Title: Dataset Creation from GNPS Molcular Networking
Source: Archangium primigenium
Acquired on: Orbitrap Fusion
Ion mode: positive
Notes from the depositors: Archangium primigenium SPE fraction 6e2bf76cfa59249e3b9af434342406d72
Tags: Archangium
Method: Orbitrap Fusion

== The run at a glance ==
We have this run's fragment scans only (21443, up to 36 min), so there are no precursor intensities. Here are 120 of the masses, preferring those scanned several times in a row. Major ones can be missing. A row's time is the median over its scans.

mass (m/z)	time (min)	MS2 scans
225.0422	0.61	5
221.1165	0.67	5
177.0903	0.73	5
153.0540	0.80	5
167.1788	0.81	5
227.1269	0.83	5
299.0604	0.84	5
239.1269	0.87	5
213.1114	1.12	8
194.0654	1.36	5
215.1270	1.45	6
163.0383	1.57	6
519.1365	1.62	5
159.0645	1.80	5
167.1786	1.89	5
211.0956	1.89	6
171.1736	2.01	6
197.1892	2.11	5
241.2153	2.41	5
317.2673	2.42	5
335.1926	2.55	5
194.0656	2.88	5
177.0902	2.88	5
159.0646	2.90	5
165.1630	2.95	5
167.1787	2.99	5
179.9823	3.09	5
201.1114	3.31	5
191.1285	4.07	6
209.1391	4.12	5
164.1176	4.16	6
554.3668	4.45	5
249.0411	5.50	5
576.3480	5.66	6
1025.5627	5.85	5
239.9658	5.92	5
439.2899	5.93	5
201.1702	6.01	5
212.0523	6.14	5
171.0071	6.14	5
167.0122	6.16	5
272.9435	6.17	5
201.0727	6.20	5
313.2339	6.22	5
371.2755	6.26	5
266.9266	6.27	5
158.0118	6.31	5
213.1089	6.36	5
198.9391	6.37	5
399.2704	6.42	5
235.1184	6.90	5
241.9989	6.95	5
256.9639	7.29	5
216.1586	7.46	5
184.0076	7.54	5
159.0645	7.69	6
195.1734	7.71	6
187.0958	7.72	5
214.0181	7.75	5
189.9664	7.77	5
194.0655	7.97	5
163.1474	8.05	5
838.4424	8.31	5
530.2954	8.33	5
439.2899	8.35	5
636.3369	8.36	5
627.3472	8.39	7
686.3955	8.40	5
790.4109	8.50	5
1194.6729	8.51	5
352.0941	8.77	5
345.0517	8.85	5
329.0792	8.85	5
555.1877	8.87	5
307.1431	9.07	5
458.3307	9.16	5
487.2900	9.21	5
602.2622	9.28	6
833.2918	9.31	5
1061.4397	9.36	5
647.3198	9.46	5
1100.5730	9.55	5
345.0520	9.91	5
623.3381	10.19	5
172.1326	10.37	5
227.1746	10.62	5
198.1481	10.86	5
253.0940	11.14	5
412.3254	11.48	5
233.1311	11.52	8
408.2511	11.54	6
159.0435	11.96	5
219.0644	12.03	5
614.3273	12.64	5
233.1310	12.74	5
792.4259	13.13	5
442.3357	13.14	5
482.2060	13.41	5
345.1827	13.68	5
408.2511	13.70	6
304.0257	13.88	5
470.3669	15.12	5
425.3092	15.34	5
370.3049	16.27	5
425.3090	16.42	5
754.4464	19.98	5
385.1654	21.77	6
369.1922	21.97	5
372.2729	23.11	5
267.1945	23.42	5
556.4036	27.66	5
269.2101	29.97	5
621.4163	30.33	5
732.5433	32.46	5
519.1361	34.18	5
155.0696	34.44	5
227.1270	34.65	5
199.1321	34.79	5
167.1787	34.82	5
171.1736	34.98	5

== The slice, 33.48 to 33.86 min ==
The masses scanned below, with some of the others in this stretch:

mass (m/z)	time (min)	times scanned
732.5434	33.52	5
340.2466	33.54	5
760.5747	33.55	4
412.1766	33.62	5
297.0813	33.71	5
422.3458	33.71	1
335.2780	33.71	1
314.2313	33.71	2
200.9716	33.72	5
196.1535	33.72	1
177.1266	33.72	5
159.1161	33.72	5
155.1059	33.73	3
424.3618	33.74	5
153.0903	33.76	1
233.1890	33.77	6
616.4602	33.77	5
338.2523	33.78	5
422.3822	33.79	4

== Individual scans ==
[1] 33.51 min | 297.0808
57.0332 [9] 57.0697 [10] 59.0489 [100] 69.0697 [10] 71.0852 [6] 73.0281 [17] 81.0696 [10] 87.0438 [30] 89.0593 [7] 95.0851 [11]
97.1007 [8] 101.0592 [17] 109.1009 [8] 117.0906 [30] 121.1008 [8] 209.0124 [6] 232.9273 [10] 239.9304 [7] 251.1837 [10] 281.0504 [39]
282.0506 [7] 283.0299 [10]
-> Small ions: 101.0592 C5H9O2+, 95.0851 C7H11+, 89.0593 C4H9O2+, 87.0438 C4H7O2+, 81.0696 C6H9+, 73.0281 C3H5O2+, 71.0852 C5H11+, 69.0697 C5H9+, 59.0489 C3H7O+, 57.0697 C4H9+, 57.0332 C3H5O+.

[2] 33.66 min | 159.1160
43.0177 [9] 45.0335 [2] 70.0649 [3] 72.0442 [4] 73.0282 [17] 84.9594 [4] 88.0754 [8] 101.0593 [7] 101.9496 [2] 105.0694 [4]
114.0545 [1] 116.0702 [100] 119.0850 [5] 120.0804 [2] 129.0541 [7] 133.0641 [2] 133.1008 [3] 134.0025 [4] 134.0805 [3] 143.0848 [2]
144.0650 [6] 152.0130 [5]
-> Ion formula C12H15+; adduct and structure open. Another ion of the same compound would help confirm this. Much of the strong signal is not assigned to this ion.

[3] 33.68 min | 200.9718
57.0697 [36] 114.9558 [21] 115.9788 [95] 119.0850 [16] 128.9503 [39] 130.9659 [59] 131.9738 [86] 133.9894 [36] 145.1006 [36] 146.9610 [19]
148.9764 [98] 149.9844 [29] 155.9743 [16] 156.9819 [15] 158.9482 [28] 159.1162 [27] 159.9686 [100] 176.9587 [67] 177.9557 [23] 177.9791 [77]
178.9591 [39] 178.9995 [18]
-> Reads as inorganic or metal-containing ion.

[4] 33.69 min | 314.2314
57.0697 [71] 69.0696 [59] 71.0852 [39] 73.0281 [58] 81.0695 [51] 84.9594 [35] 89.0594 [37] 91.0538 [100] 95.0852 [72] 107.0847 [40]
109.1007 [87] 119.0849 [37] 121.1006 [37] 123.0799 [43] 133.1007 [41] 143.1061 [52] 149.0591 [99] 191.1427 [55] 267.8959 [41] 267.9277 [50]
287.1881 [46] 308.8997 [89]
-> Likely formula C17H28O4 ([M+NH4]+, ion C17H32NO4+).
Peak formulas, by exact mass: 57.0697 = C4H9+; 69.0696 = C5H9+; 71.0852 = C5H11+; 73.0281 = C3H5O2+; 81.0695 = C6H9+; 91.0538 = C7H7+; 95.0852 = C7H11+; 107.0847 = C8H11+; 109.1007 = C8H13+; 119.0849 = C9H11+; 121.1006 = C9H13+; 123.0799 = C8H11O+; 133.1007 = C10H13+; 143.1061 = C8H15O2+; 149.0591 = C9H9O2+

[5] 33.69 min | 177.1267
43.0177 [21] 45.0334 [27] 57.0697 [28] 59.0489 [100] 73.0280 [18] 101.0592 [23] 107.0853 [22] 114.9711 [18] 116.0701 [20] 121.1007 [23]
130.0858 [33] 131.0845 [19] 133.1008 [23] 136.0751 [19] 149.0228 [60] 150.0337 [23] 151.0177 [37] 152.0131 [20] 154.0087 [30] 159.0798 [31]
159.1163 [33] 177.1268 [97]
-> Likely formula C12H16O ([M+H]+, ion C12H17O+).

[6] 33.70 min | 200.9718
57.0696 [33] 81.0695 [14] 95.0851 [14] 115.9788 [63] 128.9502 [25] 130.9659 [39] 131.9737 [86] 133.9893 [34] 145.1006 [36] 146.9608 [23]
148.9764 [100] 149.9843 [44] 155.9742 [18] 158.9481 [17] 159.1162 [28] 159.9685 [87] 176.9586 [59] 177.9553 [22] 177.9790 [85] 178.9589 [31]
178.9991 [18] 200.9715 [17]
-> Reads as inorganic or metal-containing ion.

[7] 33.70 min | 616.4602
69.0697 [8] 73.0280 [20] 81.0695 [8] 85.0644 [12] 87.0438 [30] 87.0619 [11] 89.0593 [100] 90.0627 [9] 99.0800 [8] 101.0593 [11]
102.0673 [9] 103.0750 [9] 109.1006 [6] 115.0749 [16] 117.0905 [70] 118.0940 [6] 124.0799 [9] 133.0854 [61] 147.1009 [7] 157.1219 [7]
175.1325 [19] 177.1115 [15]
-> Likely formula C30H62O11 ([M+NH4]+, ion C30H66NO11+).
Peak formulas, by exact mass: 69.0697 = C5H9+; 73.0280 = C3H5O2+; 81.0695 = C6H9+; 85.0644 = C5H9O+; 87.0438 = C4H7O2+; 89.0593 = C4H9O2+; 99.0800 = C6H11O+; 101.0593 = C5H9O2+; 103.0750 = C5H11O2+; 109.1006 = C8H13+; 115.0749 = C6H11O2+; 117.0905 = C6H13O2+; 133.0854 = C6H13O3+; 147.1009 = C7H15O3+; 157.1219 = C9H17O2+; 175.1325 = C9H19O3+; 177.1115 = C8H17O4+

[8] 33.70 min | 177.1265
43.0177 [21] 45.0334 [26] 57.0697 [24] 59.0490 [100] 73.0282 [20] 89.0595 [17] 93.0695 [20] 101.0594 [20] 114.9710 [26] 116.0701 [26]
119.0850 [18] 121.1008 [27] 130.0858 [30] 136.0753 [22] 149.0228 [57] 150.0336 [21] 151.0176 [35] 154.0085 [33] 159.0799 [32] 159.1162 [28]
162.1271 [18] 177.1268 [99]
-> Likely formula C12H16O ([M+H]+, ion C12H17O+).

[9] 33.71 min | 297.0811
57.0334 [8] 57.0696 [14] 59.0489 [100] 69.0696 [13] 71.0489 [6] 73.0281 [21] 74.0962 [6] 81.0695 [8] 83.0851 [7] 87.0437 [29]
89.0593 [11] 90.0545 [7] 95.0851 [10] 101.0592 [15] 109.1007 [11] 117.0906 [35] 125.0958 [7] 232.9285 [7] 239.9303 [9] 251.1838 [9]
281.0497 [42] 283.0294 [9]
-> Small ions: 101.0592 C5H9O2+, 95.0851 C7H11+, 90.0545 C3H8NO2+, 89.0593 C4H9O2+, 87.0437 C4H7O2+, 83.0851 C6H11+, 81.0695 C6H9+, 74.0962 C4H12N+, 73.0281 C3H5O2+, 71.0489 C4H7O+, 69.0696 C5H9+, 59.0489 C3H7O+, 57.0696 C4H9+, 57.0334 C3H5O+.

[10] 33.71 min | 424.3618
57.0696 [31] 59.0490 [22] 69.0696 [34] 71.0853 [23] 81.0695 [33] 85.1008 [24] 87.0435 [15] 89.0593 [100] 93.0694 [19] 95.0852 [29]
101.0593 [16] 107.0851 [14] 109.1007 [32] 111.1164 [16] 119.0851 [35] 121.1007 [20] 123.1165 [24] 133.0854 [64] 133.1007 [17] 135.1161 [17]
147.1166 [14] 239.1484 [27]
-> Likely Laureth-5, CCCCCCCCCCCCOCCOCCOCCOCCOCCO or a close isomer (C22H46O6, [M+NH4]+).
Structure candidates for C22H46O6 [M+NH4]+, most likely first: 0.26 Laureth-5, CCCCCCCCCCCCOCCOCCOCCOCCOCCO; 0.03 CCCCCCC(C)CCCCOCCOCCOCCOCCOCCO; 0.03 CCCCCCCCC(C)CCOCCOCCOCCOCCOCCO; 0.68 something else
Peak formulas, by exact mass: 57.0696 = C4H9+; 59.0490 = C3H7O+; 69.0696 = C5H9+; 71.0853 = C5H11+; 81.0695 = C6H9+; 85.1008 = C6H13+; 87.0435 = C4H7O2+; 93.0694 = C7H9+; 95.0852 = C7H11+; 101.0593 = C5H9O2+; 107.0851 = C8H11+; 109.1007 = C8H13+; 111.1164 = C8H15+; 119.0851 = C9H11+; 121.1007 = C9H13+; 123.1165 = C9H15+; 133.1007 = C10H13+; 135.1161 = C10H15+; 147.1166 = C11H15+; 239.1484 = C10H23O6+

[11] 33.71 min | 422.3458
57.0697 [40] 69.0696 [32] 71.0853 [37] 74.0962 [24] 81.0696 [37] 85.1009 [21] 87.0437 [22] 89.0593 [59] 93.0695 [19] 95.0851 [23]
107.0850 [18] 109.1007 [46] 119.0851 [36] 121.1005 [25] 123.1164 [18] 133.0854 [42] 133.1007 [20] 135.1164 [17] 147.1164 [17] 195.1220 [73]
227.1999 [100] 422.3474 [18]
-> Candidate ion formulas, none certain: C22H48NO6+, score 0.83. Under C22H48NO6+: assigned ions: 227.1999 C14H27O2+, 195.1220 C8H19O5+, 147.1164 C11H15+, 135.1164 C10H15+, 133.1007 C10H13+, 123.1164 C9H15+, 121.1005 C9H13+, 119.0851 C9H11+, 109.1007 C8H13+, 107.0850 C8H11+, 95.0851 C7H11+, 93.0695 C7H9+, 87.0437 C4H7O2+, 85.1009 C6H13+, 81.0696 C6H9+, 71.0853 C5H11+, 69.0696 C5H9+, 57.0697 C4H9+.

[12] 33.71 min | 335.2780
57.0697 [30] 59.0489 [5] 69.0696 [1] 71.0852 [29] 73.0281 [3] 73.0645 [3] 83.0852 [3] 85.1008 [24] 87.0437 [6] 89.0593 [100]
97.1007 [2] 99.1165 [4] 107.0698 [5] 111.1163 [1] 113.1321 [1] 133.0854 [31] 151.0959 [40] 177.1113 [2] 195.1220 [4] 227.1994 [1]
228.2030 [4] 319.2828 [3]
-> Tentatively 2-[2-[2-(2-decoxyethoxy)ethoxy]ethoxy]ethanol, CCCCCCCCCCOCCOCCOCCOCCO or a related isomer (C18H38O5, [M+H]+).
Peak formulas, by exact mass: 57.0697 = C4H9+; 59.0489 = C3H7O+; 71.0852 = C5H11+; 85.1008 = C6H13+; 87.0437 = C4H7O2+; 107.0698 = C4H11O3+; 151.0959 = C6H15O4+

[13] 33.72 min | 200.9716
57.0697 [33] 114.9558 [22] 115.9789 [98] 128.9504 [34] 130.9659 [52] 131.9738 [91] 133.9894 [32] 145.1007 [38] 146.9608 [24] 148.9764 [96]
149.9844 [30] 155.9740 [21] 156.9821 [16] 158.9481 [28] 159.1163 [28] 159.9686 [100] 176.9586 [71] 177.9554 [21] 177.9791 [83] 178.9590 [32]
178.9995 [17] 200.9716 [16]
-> Reads as inorganic or metal-containing ion.

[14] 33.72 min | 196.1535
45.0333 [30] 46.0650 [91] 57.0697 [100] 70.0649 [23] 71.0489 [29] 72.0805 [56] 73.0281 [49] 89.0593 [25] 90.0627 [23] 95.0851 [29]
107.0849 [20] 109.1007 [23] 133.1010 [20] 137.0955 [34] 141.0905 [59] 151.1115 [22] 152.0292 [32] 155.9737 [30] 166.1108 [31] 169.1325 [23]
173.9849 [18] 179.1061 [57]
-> Ion formula probably C8H22NO4+. The call may need more than this one scan.

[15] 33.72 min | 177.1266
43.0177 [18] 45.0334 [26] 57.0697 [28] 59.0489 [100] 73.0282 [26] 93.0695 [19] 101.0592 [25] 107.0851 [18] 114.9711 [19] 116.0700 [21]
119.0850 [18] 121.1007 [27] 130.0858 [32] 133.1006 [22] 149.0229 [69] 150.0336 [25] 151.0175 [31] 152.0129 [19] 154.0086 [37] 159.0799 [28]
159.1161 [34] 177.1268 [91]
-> Likely formula C12H16O ([M+H]+, ion C12H17O+).

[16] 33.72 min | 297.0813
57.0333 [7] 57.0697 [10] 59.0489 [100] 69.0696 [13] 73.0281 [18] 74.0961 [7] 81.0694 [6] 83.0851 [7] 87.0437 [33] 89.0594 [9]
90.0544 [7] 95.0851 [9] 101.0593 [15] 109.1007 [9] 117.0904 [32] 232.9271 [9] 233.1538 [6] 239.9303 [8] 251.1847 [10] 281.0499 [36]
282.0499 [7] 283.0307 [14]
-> Small ions: 101.0593 C5H9O2+, 95.0851 C7H11+, 90.0544 C3H8NO2+, 89.0594 C4H9O2+, 87.0437 C4H7O2+, 83.0851 C6H11+, 81.0694 C6H9+, 74.0961 C4H12N+, 73.0281 C3H5O2+, 69.0696 C5H9+, 59.0489 C3H7O+, 57.0697 C4H9+, 57.0333 C3H5O+.

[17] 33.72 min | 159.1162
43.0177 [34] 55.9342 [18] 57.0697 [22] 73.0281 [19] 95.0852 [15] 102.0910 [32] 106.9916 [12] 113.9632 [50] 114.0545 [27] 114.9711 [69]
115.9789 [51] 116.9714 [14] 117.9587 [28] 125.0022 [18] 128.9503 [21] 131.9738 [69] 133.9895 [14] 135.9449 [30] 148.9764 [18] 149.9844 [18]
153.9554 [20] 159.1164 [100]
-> Ion formula C12H15+; adduct and structure open. Another ion of the same compound would help confirm this.

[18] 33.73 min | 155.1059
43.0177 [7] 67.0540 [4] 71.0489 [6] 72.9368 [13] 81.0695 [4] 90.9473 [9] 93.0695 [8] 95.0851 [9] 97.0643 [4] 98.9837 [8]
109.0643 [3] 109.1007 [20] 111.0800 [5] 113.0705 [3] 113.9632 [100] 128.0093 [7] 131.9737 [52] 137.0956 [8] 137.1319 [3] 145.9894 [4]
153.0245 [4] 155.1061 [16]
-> Likely formula C9H14O2 ([M+H]+, ion C9H15O2+). Much of the strong signal is not assigned to this ion.

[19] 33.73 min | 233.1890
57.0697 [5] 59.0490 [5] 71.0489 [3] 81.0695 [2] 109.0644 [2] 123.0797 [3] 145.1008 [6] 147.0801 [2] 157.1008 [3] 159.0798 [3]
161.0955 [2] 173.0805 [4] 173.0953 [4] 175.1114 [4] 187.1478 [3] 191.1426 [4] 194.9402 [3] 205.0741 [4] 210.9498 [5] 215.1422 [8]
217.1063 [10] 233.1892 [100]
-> Ion formula probably C16H25O+. This scan alone may not settle the call.
Peak formulas, by exact mass: 57.0697 = C4H9+; 59.0490 = C3H7O+; 71.0489 = C4H7O+; 81.0695 = C6H9+; 109.0644 = C7H9O+; 123.0797 = C8H11O+; 145.1008 = C11H13+; 147.0801 = C10H11O+; 161.0955 = C11H13O+; 175.1114 = C12H15O+; 187.1478 = C14H19+; 191.1426 = C13H19O+; 233.1892 = precursor

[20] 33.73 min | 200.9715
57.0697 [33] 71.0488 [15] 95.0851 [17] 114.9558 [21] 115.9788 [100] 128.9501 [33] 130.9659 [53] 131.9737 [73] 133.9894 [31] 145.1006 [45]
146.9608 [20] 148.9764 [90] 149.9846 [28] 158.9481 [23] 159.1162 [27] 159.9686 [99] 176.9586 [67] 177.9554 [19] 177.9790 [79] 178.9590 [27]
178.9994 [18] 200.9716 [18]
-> Reads as inorganic or metal-containing ion.

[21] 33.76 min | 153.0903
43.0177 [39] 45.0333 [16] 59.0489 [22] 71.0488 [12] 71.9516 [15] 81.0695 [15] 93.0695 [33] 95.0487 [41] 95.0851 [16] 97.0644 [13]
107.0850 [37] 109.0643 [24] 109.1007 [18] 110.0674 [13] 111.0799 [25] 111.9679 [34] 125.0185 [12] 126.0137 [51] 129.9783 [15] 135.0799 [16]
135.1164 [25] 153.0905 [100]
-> Likely formula C9H12O2 ([M+H]+, ion C9H13O2+).
Peak formulas, by exact mass: 43.0177 = C2H3O+; 45.0333 = C2H5O+; 59.0489 = C3H7O+; 71.0488 = C4H7O+; 81.0695 = C6H9+; 93.0695 = C7H9+; 95.0487 = C6H7O+; 95.0851 = C7H11+; 97.0644 = C6H9O+; 107.0850 = C8H11+; 109.0643 = C7H9O+; 109.1007 = C8H13+; 111.0799 = C7H11O+; 135.0799 = C9H11O+; 153.0905 = precursor

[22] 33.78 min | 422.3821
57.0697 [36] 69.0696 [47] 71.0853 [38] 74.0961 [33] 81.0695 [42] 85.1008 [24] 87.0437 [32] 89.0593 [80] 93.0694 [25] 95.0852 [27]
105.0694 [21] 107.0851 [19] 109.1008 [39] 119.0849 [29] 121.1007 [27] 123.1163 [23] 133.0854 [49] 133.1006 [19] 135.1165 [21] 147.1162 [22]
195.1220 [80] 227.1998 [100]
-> Ion formula probably C23H52NO5+. The call may need more than this one scan.
Peak formulas, by exact mass: 57.0697 = C4H9+; 69.0696 = C5H9+; 71.0853 = C5H11+; 81.0695 = C6H9+; 85.1008 = C6H13+; 87.0437 = C4H7O2+; 93.0694 = C7H9+; 95.0852 = C7H11+; 105.0694 = C8H9+; 107.0851 = C8H11+; 109.1008 = C8H13+; 119.0849 = C9H11+; 121.1007 = C9H13+; 123.1163 = C9H15+; 133.1006 = C10H13+; 135.1165 = C10H15+; 147.1162 = C11H15+; 195.1220 = C8H19O5+; 227.1998 = C14H27O2+

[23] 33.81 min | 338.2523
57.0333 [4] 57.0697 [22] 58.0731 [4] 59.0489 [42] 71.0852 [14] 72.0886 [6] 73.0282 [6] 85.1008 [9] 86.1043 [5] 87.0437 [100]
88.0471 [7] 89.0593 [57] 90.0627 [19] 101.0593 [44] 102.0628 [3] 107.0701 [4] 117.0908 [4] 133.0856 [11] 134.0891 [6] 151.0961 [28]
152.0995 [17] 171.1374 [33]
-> Likely formula C16H32O6 ([M+NH4]+, ion C16H36NO6+).
Peak formulas, by exact mass: 57.0697 = C4H9+; 59.0489 = C3H7O+; 71.0852 = C5H11+; 73.0282 = C3H5O2+; 85.1008 = C6H13+; 87.0437 = C4H7O2+; 89.0593 = C4H9O2+; 101.0593 = C5H9O2+; 133.0856 = C6H13O3+; 151.0961 = C6H15O4+; 171.1374 = C10H19O2+

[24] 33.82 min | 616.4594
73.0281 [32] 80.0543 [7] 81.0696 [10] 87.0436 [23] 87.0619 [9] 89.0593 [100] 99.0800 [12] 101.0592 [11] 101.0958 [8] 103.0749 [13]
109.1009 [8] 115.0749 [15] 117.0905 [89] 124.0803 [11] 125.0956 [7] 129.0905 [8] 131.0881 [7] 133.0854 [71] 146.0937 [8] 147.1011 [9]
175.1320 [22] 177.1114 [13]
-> Likely formula C30H62O11 ([M+NH4]+, ion C30H66NO11+).
Peak formulas, by exact mass: 73.0281 = C3H5O2+; 81.0696 = C6H9+; 87.0436 = C4H7O2+; 89.0593 = C4H9O2+; 99.0800 = C6H11O+; 101.0592 = C5H9O2+; 101.0958 = C6H13O+; 103.0749 = C5H11O2+; 109.1009 = C8H13+; 115.0749 = C6H11O2+; 117.0905 = C6H13O2+; 125.0956 = C8H13O+; 129.0905 = C7H13O2+; 133.0854 = C6H13O3+; 147.1011 = C7H15O3+; 175.1320 = C9H19O3+; 177.1114 = C8H17O4+

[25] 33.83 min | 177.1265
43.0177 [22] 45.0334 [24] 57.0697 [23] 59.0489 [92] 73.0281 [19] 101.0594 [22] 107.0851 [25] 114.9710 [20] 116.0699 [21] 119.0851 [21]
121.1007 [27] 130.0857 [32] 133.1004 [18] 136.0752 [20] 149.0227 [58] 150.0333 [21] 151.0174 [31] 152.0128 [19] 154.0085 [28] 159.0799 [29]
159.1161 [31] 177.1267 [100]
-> Likely formula C12H16O ([M+H]+, ion C12H17O+).

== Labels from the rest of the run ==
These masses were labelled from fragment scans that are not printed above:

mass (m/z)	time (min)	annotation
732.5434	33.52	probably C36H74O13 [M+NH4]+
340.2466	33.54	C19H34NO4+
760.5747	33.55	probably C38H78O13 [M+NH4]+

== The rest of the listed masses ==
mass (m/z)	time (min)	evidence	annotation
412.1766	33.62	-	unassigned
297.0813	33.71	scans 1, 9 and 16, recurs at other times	unassigned (perhaps background, or a peak's tail)
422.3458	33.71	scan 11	unassigned
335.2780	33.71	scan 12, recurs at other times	tentatively 2-[2-[2-(2-decoxyethoxy)ethoxy]ethoxy]ethanol or an isomer, C18H38O5 [M+H]+, usually a lab contaminant (perhaps background, or a peak's tail)
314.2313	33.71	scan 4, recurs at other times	probably C17H28O4 [M+NH4]+ (perhaps background, or a peak's tail)
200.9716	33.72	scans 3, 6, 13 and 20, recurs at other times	probably an inorganic or metal-containing ion (perhaps background, or a peak's tail)
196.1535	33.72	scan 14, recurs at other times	tentatively C8H22NO4+ (perhaps background, or a peak's tail)
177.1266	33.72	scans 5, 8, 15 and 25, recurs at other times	probably C12H16O [M+H]+ (perhaps background, or a peak's tail)
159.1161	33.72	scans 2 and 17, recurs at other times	probably C12H15+ (the spectrum may be mixed) (perhaps background, or a peak's tail)
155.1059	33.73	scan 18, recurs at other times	probably C9H14O2 [M+H]+ (the spectrum may be mixed) (perhaps background, or a peak's tail)
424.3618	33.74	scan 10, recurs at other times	likely Laureth-5 or an isomer, C22H46O6 [M+NH4]+, usually a lab contaminant (perhaps background, or a peak's tail)
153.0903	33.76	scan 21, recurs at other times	probably C9H12O2 [M+H]+ (perhaps background, or a peak's tail)
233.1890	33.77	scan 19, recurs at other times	tentatively C16H25O+ (perhaps background, or a peak's tail)
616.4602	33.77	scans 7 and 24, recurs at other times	probably C30H62O11 [M+NH4]+ (perhaps background, or a peak's tail)
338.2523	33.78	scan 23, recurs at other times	probably C16H32O6 [M+NH4]+ (perhaps background, or a peak's tail)
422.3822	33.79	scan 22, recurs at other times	tentatively C23H52NO5+ (perhaps background, or a peak's tail)